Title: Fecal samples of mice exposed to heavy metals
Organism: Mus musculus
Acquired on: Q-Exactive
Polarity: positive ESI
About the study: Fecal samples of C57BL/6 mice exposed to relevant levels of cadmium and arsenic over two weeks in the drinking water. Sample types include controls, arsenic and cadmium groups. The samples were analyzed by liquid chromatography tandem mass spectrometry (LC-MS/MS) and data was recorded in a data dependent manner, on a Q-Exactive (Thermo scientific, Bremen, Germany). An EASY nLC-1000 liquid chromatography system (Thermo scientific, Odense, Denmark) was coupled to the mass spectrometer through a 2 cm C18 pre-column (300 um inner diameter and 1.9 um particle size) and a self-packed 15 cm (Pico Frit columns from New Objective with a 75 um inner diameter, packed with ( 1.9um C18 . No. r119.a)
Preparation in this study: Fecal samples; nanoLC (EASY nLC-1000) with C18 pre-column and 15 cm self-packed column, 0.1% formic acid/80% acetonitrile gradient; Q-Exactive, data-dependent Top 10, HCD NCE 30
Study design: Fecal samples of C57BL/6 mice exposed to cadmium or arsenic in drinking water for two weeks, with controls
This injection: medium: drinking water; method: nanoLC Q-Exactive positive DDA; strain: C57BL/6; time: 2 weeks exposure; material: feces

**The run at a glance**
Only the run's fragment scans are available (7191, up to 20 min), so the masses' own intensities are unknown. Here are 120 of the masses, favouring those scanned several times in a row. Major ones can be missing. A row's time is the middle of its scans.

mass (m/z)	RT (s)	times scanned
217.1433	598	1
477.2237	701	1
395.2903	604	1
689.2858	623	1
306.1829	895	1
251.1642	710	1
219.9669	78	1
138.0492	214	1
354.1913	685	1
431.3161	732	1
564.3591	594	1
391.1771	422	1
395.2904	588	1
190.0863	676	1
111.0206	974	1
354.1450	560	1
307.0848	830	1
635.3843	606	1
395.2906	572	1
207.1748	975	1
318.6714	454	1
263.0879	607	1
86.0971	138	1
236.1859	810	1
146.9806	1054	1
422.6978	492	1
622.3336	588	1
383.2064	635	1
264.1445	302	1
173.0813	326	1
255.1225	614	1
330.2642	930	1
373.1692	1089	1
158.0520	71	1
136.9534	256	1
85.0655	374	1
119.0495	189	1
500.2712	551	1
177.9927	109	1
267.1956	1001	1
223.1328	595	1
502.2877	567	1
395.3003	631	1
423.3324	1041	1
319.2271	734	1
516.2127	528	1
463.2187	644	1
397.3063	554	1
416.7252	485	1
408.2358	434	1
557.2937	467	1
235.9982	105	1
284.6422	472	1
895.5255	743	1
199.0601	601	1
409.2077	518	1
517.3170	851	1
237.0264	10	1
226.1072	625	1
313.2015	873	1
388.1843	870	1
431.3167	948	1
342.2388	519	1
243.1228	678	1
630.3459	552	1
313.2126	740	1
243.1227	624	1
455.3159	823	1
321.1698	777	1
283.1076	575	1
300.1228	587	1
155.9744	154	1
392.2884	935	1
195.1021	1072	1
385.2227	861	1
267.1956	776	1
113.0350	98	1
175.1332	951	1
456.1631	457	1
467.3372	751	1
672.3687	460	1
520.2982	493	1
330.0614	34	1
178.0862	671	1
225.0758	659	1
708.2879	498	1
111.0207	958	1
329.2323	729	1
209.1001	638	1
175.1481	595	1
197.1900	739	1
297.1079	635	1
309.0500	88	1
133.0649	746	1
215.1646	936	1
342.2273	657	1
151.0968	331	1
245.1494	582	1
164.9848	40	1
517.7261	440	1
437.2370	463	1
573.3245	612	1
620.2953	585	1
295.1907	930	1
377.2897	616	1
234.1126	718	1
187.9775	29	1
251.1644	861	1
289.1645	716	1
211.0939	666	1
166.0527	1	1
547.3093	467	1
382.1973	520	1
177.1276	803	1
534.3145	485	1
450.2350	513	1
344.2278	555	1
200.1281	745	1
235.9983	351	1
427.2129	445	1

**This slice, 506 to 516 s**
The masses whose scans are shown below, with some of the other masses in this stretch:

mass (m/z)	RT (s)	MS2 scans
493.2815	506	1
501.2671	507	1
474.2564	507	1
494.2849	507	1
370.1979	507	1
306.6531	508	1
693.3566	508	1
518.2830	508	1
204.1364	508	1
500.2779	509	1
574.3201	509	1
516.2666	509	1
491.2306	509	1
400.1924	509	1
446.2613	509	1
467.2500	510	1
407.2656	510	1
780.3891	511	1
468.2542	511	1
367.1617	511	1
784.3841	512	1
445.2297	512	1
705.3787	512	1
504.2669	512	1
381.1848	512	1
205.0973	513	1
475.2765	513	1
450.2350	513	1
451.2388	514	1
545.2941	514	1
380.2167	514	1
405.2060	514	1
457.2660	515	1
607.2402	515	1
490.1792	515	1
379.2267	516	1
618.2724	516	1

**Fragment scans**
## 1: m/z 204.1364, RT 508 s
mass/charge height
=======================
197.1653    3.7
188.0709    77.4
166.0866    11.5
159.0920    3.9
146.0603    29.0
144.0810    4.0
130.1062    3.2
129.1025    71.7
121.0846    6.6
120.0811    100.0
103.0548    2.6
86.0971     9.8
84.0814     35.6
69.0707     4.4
By mass alone: 86.0971 C5H12N+, 84.0814 C5H10N+.

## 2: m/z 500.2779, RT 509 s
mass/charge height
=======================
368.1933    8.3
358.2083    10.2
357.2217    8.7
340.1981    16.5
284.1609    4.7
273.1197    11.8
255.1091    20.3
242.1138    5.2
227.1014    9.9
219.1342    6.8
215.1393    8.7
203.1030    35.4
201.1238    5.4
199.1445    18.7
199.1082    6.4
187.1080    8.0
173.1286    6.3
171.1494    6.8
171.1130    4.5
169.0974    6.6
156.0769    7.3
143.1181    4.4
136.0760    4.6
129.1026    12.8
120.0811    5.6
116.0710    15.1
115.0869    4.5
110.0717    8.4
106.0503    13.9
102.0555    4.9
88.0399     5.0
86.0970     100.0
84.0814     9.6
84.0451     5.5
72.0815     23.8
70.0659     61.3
Tentative composition C25H43NO7P+. The call may need more than this one scan. Confidence 0.68.
Assigned peaks: m/z 70.0659 C4H8N+ | m/z 72.0815 C4H10N+ | m/z 84.0451 C4H6NO+ | m/z 84.0814 C5H10N+ | m/z 86.0970 C5H12N+ | m/z 88.0399 C3H6NO2+ | m/z 102.0555 C4H8NO2+ | m/z 106.0503 C3H8NO3+ | m/z 116.0710 C5H10NO2+ | m/z 120.0811 C8H10N+ | m/z 136.0760 C8H10NO+ | m/z 357.2217 C19H34O4P+

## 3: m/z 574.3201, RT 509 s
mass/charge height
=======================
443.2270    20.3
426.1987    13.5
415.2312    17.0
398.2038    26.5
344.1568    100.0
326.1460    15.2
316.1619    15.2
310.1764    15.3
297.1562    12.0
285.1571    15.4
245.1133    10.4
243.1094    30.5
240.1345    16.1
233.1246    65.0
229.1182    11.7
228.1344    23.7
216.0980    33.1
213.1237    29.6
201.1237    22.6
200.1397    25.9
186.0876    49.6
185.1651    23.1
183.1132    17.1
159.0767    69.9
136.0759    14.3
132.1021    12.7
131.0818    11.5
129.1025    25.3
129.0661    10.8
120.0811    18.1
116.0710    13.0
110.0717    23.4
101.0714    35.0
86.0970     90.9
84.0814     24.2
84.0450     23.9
Likely formula C24H43N7O9 ([M+H]+, ion C24H44N7O9+). Confidence 0.98.
Assigned peaks: m/z 84.0450 C4H6NO+ | m/z 84.0814 C5H10N+ | m/z 86.0970 C5H12N+ | m/z 101.0714 C4H9N2O+ | m/z 110.0717 C5H8N3+ | m/z 116.0710 C5H10NO2+ | m/z 120.0811 C8H10N+ | m/z 129.0661 C5H9N2O2+ | m/z 129.1025 C6H13N2O+ | m/z 131.0818 C5H11N2O2+ | m/z 132.1021 C6H14NO2+ | m/z 136.0759 C8H10NO+ | m/z 159.0767 C6H11N2O3+ | m/z 183.1132 C9H15N2O2+ | m/z 185.1651 C10H21N2O+ | m/z 186.0876 C7H12N3O3+ | m/z 200.1397 C9H18N3O2+ | m/z 201.1237 C9H17N2O3+ | m/z 213.1237 C10H17N2O3+ | m/z 216.0980 C8H14N3O4+ | m/z 228.1344 C10H18N3O3+ | m/z 233.1246 C8H17N4O4+ | m/z 240.1345 C11H18N3O3+ | m/z 245.1133 C10H17N2O5+ | m/z 344.1568 C13H22N5O6+ | m/z 398.2038 C17H28N5O6+ | m/z 415.2312 C17H31N6O6+ | m/z 426.1987 C18H28N5O7+ | m/z 443.2270 C18H31N6O7+

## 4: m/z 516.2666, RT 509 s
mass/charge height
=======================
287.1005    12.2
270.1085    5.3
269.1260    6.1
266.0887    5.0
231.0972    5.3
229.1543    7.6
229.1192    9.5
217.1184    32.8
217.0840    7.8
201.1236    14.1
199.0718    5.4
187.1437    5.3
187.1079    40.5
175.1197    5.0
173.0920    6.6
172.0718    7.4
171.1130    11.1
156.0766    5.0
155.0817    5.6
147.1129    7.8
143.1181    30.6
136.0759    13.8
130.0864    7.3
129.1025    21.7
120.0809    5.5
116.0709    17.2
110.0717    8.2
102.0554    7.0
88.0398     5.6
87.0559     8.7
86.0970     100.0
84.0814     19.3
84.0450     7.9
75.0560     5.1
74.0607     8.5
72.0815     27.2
By mass alone: 173.0920 C7H13N2O3+, 172.0718 C6H10N3O3+, 147.1129 C6H15N2O2+, 120.0809 C8H10N+, 116.0709 C5H10NO2+, 110.0717 C5H8N3+, 102.0554 C4H8NO2+, 88.0398 C3H6NO2+, 87.0559 C3H7N2O+, 86.0970 C5H12N+, 84.0814 C5H10N+, 84.0450 C4H6NO+, 75.0560 C2H7N2O+, 74.0607 C3H8NO+, 72.0815 C4H10N+.

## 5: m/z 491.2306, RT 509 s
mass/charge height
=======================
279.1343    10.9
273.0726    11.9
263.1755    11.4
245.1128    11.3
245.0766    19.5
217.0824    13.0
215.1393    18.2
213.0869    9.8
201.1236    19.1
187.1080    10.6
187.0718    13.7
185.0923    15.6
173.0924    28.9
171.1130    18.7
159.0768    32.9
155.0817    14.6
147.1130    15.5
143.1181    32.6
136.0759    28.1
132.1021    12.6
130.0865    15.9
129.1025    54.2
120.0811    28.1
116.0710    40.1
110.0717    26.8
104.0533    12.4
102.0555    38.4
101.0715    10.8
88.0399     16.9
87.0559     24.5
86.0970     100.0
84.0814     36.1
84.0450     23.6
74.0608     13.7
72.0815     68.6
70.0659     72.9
By mass alone: 173.0924 C7H13N2O3+, 159.0768 C6H11N2O3+, 147.1130 C6H15N2O2+, 120.0811 C8H10N+, 116.0710 C5H10NO2+, 110.0717 C5H8N3+, 102.0555 C4H8NO2+, 101.0715 C4H9N2O+, 88.0399 C3H6NO2+, 87.0559 C3H7N2O+, 86.0970 C5H12N+, 84.0814 C5H10N+, 84.0450 C4H6NO+, 74.0608 C3H8NO+, 72.0815 C4H10N+, 70.0659 C4H8N+.

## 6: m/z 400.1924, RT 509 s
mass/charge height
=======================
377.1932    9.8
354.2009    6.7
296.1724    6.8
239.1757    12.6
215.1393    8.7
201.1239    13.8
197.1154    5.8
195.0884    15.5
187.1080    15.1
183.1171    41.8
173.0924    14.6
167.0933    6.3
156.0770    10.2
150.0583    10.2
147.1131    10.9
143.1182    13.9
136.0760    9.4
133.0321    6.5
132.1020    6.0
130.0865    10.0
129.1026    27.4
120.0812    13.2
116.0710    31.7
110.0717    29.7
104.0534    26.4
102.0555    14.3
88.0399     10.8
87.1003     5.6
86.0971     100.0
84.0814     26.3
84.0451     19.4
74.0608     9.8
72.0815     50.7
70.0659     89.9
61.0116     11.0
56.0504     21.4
By mass alone: 173.0924 C7H13N2O3+, 156.0770 C6H10N3O2+, 147.1131 C6H15N2O2+, 120.0812 C8H10N+, 116.0710 C5H10NO2+, 110.0717 C5H8N3+, 102.0555 C4H8NO2+, 88.0399 C3H6NO2+, 86.0971 C5H12N+, 84.0814 C5H10N+, 84.0451 C4H6NO+, 74.0608 C3H8NO+, 72.0815 C4H10N+, 70.0659 C4H8N+, 56.0504 C3H6N+. Candidate ion formulas, none certain: C14H30N3O10+, score 0.18.

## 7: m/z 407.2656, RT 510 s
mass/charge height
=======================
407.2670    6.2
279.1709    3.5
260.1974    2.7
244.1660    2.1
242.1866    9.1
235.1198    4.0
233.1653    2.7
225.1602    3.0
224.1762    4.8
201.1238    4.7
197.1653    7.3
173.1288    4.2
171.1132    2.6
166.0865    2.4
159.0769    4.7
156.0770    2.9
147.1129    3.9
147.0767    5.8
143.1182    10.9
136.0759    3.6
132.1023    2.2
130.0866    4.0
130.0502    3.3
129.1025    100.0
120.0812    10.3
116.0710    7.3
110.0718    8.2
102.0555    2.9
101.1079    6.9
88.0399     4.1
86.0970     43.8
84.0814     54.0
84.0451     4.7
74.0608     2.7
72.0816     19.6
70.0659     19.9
Likely formula C21H34N4O4 ([M+H]+, ion C21H35N4O4+). Confidence 0.97. Likely class: Polypeptides.
Assigned peaks: m/z 70.0659 C4H8N+ | m/z 72.0816 C4H10N+ | m/z 84.0451 C4H6NO+ | m/z 84.0814 C5H10N+ | m/z 86.0970 C5H12N+ | m/z 88.0399 C3H6NO2+ | m/z 101.1079 C5H13N2+ | m/z 110.0718 C5H8N3+ | m/z 116.0710 C5H10NO2+ | m/z 120.0812 C8H10N+ | m/z 129.1025 C6H13N2O+ | m/z 143.1182 C7H15N2O+ | m/z 147.0767 C5H11N2O3+ | m/z 159.0769 C6H11N2O3+ | m/z 173.1288 C8H17N2O2+ | m/z 197.1653 C11H21N2O+ | m/z 201.1238 C9H17N2O3+ | m/z 224.1762 C12H22N3O+ | m/z 235.1198 C11H15N4O2+ | m/z 242.1866 C12H24N3O2+ | m/z 407.2670 C21H35N4O4+ (precursor)
Ranked candidates for C21H34N4O4 [M+H]+: Lys-Leu-Phe, CC(C)CC(NC(=O)C(N)CCCCN)C(=O)NC(Cc1ccccc1)C(=O)O, p=17% | Lys-Ile-Phe, CCC(C)C(NC(=O)C(N)CCCCN)C(=O)NC(Cc1ccccc1)C(=O)O, p=12% | Leu-Lys-Phe, CC(C)CC(N)C(=O)NC(CCCCN)C(=O)NC(Cc1ccccc1)C(=O)O, p=5% | other, p=66%

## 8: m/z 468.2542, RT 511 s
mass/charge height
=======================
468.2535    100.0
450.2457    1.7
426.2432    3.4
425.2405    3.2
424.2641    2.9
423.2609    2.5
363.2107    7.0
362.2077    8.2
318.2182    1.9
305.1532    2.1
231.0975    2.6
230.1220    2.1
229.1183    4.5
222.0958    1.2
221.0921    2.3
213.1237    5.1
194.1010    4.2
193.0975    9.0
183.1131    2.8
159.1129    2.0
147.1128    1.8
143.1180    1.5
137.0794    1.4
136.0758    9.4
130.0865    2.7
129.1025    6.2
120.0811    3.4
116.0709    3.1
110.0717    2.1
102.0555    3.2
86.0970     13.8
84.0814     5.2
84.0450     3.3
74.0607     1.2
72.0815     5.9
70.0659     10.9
Precursor loses H2O to 450.2457, CO2 to 424.2641. By mass alone: 147.1128 C6H15N2O2+, 120.0811 C8H10N+, 116.0709 C5H10NO2+, 110.0717 C5H8N3+, 102.0555 C4H8NO2+, 86.0970 C5H12N+, 84.0814 C5H10N+, 84.0450 C4H6NO+, 74.0607 C3H8NO+, 72.0815 C4H10N+, 70.0659 C4H8N+. Candidate ion formulas, none certain: C23H38N3O5S+, score 0.26.

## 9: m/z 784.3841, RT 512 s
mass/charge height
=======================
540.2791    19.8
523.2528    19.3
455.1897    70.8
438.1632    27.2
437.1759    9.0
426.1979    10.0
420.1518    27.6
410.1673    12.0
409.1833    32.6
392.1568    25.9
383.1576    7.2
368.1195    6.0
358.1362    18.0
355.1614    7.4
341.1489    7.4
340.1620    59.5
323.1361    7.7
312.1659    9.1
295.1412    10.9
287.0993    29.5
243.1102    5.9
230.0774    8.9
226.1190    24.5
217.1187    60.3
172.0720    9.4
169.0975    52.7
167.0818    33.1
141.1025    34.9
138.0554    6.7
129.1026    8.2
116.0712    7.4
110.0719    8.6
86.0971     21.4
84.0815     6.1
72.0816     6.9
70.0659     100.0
By mass alone: 172.0720 C6H10N3O3+, 116.0712 C5H10NO2+, 86.0971 C5H12N+, 84.0815 C5H10N+, 72.0816 C4H10N+, 70.0659 C4H8N+.

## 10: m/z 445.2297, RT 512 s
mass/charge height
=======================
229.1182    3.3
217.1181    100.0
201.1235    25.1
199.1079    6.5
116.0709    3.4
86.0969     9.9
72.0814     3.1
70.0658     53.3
Likely formula C19H32N4O8 ([M+H]+, ion C19H33N4O8+).

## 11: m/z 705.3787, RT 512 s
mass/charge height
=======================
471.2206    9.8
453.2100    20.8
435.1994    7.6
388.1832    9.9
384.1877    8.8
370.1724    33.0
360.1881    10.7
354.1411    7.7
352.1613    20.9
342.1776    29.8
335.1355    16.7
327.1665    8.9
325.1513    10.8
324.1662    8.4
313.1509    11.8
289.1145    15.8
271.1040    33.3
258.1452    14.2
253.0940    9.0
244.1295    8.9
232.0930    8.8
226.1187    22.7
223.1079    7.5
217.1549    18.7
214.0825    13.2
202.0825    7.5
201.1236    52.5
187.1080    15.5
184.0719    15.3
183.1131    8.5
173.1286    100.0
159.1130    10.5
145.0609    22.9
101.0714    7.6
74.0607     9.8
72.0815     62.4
By mass alone: 145.0609 C5H9N2O3+, 101.0714 C4H9N2O+, 74.0607 C3H8NO+, 72.0815 C4H10N+.

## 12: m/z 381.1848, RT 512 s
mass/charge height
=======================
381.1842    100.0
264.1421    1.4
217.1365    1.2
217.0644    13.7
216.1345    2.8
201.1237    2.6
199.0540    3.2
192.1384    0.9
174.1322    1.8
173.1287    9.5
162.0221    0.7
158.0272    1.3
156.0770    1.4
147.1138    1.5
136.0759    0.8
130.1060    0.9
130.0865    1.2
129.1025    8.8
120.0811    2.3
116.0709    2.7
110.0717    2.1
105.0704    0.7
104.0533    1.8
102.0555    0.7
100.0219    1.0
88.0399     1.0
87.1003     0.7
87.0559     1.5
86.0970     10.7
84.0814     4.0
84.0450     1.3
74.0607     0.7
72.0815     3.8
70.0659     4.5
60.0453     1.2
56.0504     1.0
Candidate ion formulas, none certain: C19H29N2O4S+, score 0.51. If right, neutral C19H28N2O4S, [M+H]+. Under C19H29N2O4S+: fragment formulas: 264.1421 C15H22NOS+, 217.0644 C8H13N2O3S+, 201.1237 C9H17N2O3+, 199.0540 C8H11N2O2S+, 192.1384 C12H18NO+, 173.1287 C8H17N2O2+, 162.0221 C5H8NO3S+, 158.0272 C6H8NO2S+, 147.1138 C6H15N2O2+, 136.0759 C8H10NO+, 130.0865 C6H12NO2+, 129.1025 C6H13N2O+, 120.0811 C8H10N+, 116.0709 C5H10NO2+, 105.0704 C8H9+, 104.0533 C4H10NS+, 102.0555 C4H8NO2+, 100.0219 C4H6NS+, 88.0399 C3H6NO2+, 87.0559 C3H7N2O+, 86.0970 C5H12N+, 84.0814 C5H10N+, 84.0450 C4H6NO+, 74.0607 C3H8NO+, 72.0815 C4H10N+, 70.0659 C4H8N+, 60.0453 C2H6NO+, 56.0504 C3H6N+.

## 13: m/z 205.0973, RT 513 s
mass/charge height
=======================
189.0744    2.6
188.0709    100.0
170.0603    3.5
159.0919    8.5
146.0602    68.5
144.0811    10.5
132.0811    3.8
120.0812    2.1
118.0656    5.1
[M+H]+ of Tryptophan (C11H12N2O2); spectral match. NC(Cc1c[nH]c2ccccc12)C(=O)O The spectrum does not separate it from O=C(O)CNCc1c[nH]c2ccccc12.
Assigned peaks: m/z 118.0656 C8H8N+ (loss of C3H5NO2) | m/z 132.0811 C9H10N+ (loss of C2H3NO2) | m/z 144.0811 C10H10N+ (loss of CH3NO2) | m/z 146.0602 C9H8NO+ (loss of C2H5NO) | m/z 159.0919 C10H11N2+ (loss of CH2O2) | m/z 170.0603 C11H8NO+ (loss of H2O + NH3) | m/z 188.0709 C11H10NO2+ (loss of NH3)

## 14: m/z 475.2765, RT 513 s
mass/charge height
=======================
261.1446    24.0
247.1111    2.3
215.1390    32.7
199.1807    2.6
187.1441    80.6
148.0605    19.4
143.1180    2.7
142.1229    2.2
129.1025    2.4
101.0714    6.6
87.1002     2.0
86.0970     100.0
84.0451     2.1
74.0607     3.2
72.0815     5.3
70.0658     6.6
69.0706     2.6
Tentative composition C21H39N4O8+. Confidence 0.90.
Assigned peaks: m/z 70.0658 C4H8N+ | m/z 72.0815 C4H10N+ | m/z 86.0970 C5H12N+ | m/z 101.0714 C4H9N2O+ | m/z 148.0605 C5H10NO4+ | m/z 187.1441 C9H19N2O2+ | m/z 215.1390 C10H19N2O3+ | m/z 261.1446 C11H21N2O5+

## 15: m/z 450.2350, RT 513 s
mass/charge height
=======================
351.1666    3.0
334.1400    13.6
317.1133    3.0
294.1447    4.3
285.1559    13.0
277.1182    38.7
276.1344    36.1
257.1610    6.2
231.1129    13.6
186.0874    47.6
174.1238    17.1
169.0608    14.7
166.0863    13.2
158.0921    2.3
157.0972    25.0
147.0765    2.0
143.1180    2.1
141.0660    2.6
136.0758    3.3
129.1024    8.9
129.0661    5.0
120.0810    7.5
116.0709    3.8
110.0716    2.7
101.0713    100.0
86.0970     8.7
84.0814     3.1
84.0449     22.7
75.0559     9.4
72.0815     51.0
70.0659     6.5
Likely formula C21H31N5O6 ([M+H]+, ion C21H32N5O6+). Confidence 0.99.
Assigned peaks: m/z 70.0659 C4H8N+ | m/z 72.0815 C4H10N+ | m/z 75.0559 C2H7N2O+ | m/z 84.0449 C4H6NO+ | m/z 86.0970 C5H12N+ | m/z 101.0713 C4H9N2O+ | m/z 120.0810 C8H10N+ | m/z 129.0661 C5H9N2O2+ | m/z 129.1024 C6H13N2O+ | m/z 157.0972 C7H13N2O2+ | m/z 166.0863 C9H12NO2+ | m/z 169.0608 C7H9N2O3+ | m/z 174.1238 C7H16N3O2+ | m/z 186.0874 C7H12N3O3+ | m/z 231.1129 C13H15N2O2+ | m/z 257.1610 C11H21N4O3+ | m/z 276.1344 C14H18N3O3+ | m/z 285.1559 C12H21N4O4+ | m/z 294.1447 C14H20N3O4+ | m/z 334.1400 C16H20N3O5+
Ranked candidates for C21H31N5O6 [M+H]+: CC(C)C(N)C(=O)NCC(=O)NC(CCC(N)=O)C(=O)NC(Cc1ccccc1)C(=O)O (in silico), p=22% | other, p=78%

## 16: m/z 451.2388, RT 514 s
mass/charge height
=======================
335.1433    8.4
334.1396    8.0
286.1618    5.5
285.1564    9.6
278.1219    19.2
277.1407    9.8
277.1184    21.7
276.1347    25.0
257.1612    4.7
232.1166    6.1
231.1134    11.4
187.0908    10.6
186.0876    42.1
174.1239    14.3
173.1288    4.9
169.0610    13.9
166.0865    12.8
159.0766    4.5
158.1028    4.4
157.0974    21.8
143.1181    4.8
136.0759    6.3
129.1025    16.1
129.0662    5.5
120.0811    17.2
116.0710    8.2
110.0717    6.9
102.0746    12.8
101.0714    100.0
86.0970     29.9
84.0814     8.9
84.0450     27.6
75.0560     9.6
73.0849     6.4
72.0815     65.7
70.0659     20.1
Likely formula C21H31N5O6 ([M+H]+, ion C21H32N5O6+). What was isolated is the M+1 isotope of that ion. Confidence 0.84.

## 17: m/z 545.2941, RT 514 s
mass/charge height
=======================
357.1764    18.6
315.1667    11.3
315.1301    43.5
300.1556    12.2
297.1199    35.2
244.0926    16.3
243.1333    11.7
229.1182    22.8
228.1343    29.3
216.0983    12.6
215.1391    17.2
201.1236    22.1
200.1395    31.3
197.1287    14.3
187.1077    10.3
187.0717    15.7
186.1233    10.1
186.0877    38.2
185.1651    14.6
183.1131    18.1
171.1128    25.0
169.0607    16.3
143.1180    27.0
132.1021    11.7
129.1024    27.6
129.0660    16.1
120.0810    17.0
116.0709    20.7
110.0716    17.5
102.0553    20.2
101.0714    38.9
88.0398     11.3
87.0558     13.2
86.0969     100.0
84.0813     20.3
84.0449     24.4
Ion formula C23H41N6O9+; adduct and structure open. This ion alone may not settle the call. Confidence 0.90.
Assigned peaks: m/z 84.0449 C4H6NO+ | m/z 84.0813 C5H10N+ | m/z 86.0969 C5H12N+ | m/z 87.0558 C3H7N2O+ | m/z 88.0398 C3H6NO2+ | m/z 101.0714 C4H9N2O+ | m/z 102.0553 C4H8NO2+ | m/z 110.0716 C5H8N3+ | m/z 116.0709 C5H10NO2+ | m/z 120.0810 C8H10N+ | m/z 129.0660 C5H9N2O2+ | m/z 129.1024 C6H13N2O+ | m/z 132.1021 C6H14NO2+ | m/z 143.1180 C7H15N2O+ | m/z 169.0607 C7H9N2O3+ | m/z 171.1128 C8H15N2O2+ | m/z 183.1131 C9H15N2O2+ | m/z 185.1651 C10H21N2O+ | m/z 186.0877 C7H12N3O3+ | m/z 187.0717 C7H11N2O4+ | m/z 187.1077 C8H15N2O3+ | m/z 197.1287 C10H17N2O2+ | m/z 200.1395 C9H18N3O2+ | m/z 201.1236 C9H17N2O3+ | m/z 215.1391 C10H19N2O3+ | m/z 216.0983 C8H14N3O4+ | m/z 243.1333 C9H17N5O3+• | m/z 315.1301 C12H19N4O6+

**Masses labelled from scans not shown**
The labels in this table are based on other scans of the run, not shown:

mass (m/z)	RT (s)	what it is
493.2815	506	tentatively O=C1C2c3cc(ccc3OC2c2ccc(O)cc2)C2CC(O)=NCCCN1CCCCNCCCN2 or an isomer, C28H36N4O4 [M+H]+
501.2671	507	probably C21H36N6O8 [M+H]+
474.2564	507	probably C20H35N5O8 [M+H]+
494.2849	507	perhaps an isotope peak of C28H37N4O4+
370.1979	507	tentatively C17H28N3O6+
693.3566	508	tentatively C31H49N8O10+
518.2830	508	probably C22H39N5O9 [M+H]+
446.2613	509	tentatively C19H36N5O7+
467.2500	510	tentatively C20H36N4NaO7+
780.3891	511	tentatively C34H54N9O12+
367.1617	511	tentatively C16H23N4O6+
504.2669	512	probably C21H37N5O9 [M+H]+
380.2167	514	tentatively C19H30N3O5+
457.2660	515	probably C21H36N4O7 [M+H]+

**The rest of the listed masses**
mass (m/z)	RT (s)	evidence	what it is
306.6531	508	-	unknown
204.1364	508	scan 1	unknown
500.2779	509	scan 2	tentatively C25H43NO7P+
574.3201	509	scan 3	probably C24H43N7O9 [M+H]+
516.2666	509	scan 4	unknown
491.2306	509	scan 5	unknown
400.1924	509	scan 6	unknown
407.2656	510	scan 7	probably C21H34N4O4 [M+H]+
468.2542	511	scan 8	unknown
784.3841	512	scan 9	unknown
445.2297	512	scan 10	probably C19H32N4O8 [M+H]+
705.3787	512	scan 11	unknown
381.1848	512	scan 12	unknown
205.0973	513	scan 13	putatively Tryptophan or an isomer, C11H12N2O2 [M+H]+
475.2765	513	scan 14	tentatively C21H39N4O8+
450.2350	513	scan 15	probably C21H31N5O6 [M+H]+
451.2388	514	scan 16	perhaps an isotope peak of C21H32N5O6+
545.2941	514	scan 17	probably C23H41N6O9+
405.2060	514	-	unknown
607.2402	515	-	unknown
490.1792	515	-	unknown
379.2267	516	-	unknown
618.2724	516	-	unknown